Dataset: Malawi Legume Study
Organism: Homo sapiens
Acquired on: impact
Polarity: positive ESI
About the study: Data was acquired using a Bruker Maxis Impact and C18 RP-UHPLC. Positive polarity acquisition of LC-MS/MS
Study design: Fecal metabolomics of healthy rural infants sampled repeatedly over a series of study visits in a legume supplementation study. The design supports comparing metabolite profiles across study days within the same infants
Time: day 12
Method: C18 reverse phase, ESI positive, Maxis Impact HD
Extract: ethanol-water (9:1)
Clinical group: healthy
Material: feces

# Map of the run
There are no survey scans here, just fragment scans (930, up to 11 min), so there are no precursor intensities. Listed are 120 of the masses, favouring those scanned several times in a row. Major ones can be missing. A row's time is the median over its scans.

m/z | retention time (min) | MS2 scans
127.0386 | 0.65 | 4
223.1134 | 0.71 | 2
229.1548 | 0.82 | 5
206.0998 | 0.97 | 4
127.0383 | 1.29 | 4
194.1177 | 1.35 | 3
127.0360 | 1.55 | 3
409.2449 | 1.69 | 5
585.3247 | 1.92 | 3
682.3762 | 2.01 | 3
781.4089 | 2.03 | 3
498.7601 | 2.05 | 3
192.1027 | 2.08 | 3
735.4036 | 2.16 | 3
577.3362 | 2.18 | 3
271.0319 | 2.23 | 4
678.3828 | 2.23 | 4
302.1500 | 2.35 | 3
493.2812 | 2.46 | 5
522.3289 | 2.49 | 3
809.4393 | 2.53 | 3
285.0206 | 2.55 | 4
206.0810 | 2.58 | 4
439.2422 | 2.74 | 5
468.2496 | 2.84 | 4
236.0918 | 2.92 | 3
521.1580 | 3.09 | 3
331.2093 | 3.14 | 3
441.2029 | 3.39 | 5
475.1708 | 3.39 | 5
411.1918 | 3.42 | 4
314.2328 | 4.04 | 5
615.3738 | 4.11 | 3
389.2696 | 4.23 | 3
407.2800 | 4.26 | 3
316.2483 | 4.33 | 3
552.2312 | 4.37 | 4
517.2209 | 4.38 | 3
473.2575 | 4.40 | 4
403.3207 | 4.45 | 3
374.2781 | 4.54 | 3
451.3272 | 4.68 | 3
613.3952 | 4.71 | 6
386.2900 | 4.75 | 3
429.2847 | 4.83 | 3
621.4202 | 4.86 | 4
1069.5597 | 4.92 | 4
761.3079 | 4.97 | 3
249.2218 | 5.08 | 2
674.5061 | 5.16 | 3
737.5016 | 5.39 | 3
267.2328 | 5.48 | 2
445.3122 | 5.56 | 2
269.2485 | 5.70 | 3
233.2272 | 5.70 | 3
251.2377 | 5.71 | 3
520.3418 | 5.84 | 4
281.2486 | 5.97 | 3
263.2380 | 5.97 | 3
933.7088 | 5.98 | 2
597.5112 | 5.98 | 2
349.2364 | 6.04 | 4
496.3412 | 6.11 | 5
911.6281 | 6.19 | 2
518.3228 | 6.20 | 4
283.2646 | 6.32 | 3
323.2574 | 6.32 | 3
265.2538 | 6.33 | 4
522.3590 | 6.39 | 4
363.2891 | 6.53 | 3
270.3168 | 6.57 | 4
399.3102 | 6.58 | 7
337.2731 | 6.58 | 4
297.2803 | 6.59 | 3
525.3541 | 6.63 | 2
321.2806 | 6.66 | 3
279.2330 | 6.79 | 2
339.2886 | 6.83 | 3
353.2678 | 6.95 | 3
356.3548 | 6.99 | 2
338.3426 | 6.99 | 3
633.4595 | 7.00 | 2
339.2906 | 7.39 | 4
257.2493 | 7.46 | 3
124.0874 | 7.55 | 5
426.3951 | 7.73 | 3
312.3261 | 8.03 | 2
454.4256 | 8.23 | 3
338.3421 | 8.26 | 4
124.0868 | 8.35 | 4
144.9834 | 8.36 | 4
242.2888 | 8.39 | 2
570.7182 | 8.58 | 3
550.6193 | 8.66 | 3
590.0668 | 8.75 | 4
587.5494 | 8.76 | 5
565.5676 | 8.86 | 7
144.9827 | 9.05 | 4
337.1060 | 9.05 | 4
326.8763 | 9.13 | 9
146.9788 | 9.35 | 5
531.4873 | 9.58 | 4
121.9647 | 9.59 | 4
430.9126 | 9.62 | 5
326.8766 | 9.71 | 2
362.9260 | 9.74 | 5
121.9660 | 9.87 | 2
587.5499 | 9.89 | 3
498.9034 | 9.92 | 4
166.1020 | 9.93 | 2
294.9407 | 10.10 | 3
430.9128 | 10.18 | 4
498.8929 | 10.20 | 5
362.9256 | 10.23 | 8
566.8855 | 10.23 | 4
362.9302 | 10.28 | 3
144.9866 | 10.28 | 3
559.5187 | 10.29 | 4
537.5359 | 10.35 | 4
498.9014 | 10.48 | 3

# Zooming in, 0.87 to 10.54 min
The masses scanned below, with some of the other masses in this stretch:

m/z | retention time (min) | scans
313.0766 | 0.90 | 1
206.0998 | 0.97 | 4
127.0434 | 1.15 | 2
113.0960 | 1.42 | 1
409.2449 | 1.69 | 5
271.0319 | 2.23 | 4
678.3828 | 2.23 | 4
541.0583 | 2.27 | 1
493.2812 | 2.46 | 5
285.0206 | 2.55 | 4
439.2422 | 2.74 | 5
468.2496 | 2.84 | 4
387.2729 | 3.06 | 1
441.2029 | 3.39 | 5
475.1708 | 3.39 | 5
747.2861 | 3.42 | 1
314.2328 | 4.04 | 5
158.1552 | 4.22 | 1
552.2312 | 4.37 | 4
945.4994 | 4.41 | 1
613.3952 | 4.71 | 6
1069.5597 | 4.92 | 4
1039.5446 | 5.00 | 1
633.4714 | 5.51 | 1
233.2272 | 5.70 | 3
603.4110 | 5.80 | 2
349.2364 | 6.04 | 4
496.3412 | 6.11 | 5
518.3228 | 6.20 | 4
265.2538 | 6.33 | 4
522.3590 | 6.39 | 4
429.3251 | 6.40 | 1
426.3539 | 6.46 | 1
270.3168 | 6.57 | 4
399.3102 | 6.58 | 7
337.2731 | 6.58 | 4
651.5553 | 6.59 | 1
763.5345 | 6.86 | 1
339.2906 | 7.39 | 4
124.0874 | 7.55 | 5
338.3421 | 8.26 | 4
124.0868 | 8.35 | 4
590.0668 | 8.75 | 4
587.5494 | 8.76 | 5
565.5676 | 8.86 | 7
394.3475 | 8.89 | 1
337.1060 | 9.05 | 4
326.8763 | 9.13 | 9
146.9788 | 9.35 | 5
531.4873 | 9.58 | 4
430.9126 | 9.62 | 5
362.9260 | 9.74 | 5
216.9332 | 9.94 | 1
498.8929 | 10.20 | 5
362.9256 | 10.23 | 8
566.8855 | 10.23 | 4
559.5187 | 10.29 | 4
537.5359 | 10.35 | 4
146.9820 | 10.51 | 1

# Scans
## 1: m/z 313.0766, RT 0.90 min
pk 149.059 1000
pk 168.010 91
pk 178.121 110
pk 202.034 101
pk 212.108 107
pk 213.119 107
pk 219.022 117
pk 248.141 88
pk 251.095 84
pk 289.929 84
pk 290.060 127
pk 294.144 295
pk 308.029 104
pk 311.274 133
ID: Unassigned.

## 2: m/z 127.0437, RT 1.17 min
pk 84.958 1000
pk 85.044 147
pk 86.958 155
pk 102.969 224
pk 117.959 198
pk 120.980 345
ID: Likely inorganic or metal-containing ion. Confidence 0.80.

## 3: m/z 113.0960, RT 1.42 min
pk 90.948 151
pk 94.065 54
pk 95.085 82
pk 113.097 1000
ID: Likely formula C7H12O ([M+H]+, ion C7H13O+).

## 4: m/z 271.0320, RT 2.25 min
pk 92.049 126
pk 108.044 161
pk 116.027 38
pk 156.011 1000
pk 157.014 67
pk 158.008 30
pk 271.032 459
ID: [M+H]+, C9H10N4O2S2, Cc1nnc(NS(=O)(=O)c2ccc(N)cc2)s1, sulfamethizole [level 2].
Peaks:
  271.032: C9H11N4O2S2+ precursor
  156.011: C6H6NO2S+
  116.027: C3H6N3S+
  108.044: C6H6NO+
  92.049: C6H6N+

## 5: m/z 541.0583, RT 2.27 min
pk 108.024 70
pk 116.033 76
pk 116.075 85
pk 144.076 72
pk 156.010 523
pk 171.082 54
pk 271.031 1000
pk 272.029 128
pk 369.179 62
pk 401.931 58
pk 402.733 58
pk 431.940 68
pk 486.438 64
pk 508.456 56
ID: Comes out with scan 4, and the two masses fit one molecule, C9H10N4O2S2, as [M+H]+ there and [2M+H]+ here. From this scan alone: The ion at 271.031 would be the monomer if this is a proton-bound dimer. Fragments with one fitting formula: 144.076 C5H10N3O2+, 116.033 C4H6NO3+.

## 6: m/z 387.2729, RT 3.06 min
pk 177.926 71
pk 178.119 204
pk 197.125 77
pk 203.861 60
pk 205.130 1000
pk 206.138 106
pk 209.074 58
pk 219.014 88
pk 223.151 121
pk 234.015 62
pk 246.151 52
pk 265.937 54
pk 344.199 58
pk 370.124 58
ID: Ion formula probably C20H36N4NaO2+. A better scan would help confirm this. Confidence 0.76.
Peaks:
  246.151: C15H20NO2+
  205.130: C10H18N2NaO+
  197.125: C8H18N2NaO2+

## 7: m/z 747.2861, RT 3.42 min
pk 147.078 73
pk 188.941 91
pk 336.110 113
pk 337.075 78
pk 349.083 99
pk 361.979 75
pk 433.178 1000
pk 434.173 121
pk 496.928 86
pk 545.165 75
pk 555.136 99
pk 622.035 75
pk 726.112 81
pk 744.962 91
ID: Unassigned.

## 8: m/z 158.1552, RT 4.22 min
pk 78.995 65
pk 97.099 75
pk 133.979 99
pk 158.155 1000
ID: Ion formula probably C9H20NO+. A better scan would help confirm this.

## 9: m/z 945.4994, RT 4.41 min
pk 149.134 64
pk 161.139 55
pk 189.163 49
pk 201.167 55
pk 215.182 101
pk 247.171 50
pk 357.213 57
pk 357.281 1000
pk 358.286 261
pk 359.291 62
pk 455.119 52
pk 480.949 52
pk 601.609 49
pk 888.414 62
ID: Ion formula probably C48H81O14S2+. A better scan would help confirm this. Confidence 0.81.
Peaks:
  357.213: C15H33O9+
  247.171: C13H27O2S+
  215.182: C13H27S+
  201.167: C12H25S+
  189.163: C14H21+

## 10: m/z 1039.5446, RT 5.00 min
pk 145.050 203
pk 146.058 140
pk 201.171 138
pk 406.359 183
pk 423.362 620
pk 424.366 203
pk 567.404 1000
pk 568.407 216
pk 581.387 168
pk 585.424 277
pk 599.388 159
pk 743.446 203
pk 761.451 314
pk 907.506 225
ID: The ion is C53H83O20+. Confidence 0.99. Likely class: Organooxygen compounds.
Peaks:
  907.506: C48H75O16+
  743.446: C35H67O16+
  585.424: C29H61O11+
  423.362: C30H47O+
  145.050: C6H9O4+

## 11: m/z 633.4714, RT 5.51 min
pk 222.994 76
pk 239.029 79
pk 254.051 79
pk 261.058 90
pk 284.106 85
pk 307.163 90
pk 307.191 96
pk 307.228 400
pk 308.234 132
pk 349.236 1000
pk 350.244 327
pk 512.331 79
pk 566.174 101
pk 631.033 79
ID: Ion formula probably C36H66NaO7+. Confidence 0.55.
Peaks:
  307.228: C19H31O3+
  307.191: C18H27O4+

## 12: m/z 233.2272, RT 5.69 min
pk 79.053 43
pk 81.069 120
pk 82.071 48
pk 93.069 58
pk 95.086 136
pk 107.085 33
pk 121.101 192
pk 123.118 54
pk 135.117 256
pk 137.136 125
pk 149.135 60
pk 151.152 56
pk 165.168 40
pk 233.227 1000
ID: The ion is C17H29+. A better scan would help confirm this. Confidence 0.98.
Peaks:
  233.227: C17H29+ precursor
  135.117: C10H15+ (loss of C7H14)
  121.101: C9H13+
  107.085: C8H11+
  95.086: C7H11+
  93.069: C7H9+
  81.069: C6H9+
  79.053: C6H7+
Chance of each structure for C17H30O [M+H-H2O]+:
  heptadeca-7,9,12-trien-6-ol, CCCCC=CCC=CC=CC(O)CCCCC: 10%
  C=CCCCCCC(O)C=CC=CCCCCC (in silico): 3%
  other: 87%

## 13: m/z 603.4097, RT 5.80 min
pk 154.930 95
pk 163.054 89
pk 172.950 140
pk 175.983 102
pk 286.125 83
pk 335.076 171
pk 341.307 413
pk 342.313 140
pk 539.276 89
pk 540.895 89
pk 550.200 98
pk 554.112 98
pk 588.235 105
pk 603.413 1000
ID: Unassigned.

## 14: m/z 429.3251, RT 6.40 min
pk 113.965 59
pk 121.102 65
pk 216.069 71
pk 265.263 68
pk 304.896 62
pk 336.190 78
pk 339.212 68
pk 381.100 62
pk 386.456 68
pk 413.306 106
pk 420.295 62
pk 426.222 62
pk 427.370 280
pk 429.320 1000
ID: Fragments with one fitting formula: 121.102 C9H13+.

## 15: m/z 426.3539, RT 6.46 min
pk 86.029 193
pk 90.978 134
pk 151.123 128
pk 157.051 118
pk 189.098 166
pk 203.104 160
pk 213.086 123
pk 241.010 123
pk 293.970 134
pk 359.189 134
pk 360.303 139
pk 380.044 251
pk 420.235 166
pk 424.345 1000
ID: Fragments with one fitting formula: 151.123 C9H15N2+.

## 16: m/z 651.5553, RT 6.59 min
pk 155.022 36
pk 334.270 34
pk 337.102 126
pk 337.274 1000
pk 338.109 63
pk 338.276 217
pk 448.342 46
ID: The ion is C38H76NaO6+. A better scan would help confirm this. Confidence 0.93.

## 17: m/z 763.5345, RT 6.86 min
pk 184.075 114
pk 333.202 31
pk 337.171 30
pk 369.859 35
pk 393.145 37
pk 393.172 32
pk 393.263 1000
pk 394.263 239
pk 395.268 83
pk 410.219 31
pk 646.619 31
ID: Ion formula probably C42H76NaO10+. Confidence 0.56.

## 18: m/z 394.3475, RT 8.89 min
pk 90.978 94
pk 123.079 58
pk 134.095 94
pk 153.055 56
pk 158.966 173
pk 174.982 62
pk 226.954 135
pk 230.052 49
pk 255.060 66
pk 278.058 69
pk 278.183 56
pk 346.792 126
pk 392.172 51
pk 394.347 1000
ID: The ion is C28H44N+. A better scan would help confirm this.

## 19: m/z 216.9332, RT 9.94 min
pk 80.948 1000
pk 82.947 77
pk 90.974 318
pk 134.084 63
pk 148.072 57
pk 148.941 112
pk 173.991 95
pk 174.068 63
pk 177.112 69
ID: Likely inorganic or metal-containing ion. Confidence 0.80.

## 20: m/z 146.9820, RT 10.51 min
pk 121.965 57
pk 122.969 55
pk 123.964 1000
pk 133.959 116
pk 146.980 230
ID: Likely inorganic or metal-containing ion. Confidence 0.80.

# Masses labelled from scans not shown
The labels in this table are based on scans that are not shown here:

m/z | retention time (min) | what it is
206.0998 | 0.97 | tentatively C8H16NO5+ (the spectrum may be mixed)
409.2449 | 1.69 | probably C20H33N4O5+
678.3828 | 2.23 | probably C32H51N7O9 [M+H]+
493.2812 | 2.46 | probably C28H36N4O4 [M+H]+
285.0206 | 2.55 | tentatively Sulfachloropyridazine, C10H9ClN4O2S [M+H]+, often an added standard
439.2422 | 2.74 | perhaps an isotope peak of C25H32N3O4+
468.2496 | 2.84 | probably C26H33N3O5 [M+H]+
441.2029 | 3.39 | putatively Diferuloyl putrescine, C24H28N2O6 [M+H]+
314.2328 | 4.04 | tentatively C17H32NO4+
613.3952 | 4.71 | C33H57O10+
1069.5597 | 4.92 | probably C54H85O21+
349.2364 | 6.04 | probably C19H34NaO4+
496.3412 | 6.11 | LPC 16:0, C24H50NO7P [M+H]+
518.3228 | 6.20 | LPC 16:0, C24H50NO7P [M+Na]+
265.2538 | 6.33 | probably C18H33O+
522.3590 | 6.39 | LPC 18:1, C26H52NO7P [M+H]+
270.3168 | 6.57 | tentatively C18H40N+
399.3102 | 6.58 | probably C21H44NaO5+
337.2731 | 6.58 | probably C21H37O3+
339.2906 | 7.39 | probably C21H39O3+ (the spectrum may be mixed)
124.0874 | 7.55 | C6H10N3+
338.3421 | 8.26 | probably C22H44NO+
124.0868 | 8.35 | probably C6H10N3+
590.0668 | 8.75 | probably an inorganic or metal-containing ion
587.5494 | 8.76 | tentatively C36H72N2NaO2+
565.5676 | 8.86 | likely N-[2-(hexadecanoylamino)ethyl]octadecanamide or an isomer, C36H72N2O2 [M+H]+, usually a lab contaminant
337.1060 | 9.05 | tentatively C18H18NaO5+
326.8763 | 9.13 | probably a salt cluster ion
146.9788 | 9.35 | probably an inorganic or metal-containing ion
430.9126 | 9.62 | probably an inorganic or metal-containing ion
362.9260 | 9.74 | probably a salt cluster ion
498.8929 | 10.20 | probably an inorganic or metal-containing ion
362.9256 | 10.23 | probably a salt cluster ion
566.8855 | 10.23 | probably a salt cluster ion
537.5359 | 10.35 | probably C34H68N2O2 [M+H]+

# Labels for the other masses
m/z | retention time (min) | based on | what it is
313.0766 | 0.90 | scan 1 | unassigned
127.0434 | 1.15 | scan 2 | probably an inorganic or metal-containing ion
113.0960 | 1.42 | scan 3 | probably C7H12O [M+H]+
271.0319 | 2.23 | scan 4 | putatively sulfamethizole, C9H10N4O2S2 [M+H]+, often an added standard
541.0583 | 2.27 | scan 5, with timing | probably [2M+H]+ of the molecule that gives 271.0319 (putatively sulfamethizole), often an added standard
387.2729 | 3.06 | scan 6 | tentatively C20H36N4NaO2+
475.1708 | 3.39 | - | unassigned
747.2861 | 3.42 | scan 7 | unassigned
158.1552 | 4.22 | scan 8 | tentatively C9H20NO+
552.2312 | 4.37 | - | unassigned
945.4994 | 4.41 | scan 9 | tentatively C48H81O14S2+
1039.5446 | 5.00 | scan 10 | C53H83O20+
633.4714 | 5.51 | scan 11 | tentatively C36H66NaO7+
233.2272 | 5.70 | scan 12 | probably C17H29+
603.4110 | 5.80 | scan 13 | unassigned
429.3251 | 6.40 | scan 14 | unassigned
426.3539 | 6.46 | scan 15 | unassigned
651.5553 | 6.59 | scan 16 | probably C38H76NaO6+
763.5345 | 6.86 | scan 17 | tentatively C42H76NaO10+
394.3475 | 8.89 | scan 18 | probably C28H44N+
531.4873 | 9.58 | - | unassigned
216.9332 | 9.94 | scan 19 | probably an inorganic or metal-containing ion
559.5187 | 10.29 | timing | probably [M+Na]+ of the molecule that gives 537.5359 (C34H68N2O2)
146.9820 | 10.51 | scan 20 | probably an inorganic or metal-containing ion

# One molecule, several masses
- At 2.23 min, 2 masses probably come from one molecule, putatively sulfamethizole (C9H10N4O2S2), often an added standard: 271.0319 [M+H]+ and 541.0583 [2M+H]+.
- At 10.35 min, 2 masses probably come from one molecule, C34H68N2O2: 537.5359 [M+H]+ and 559.5187 [M+Na]+.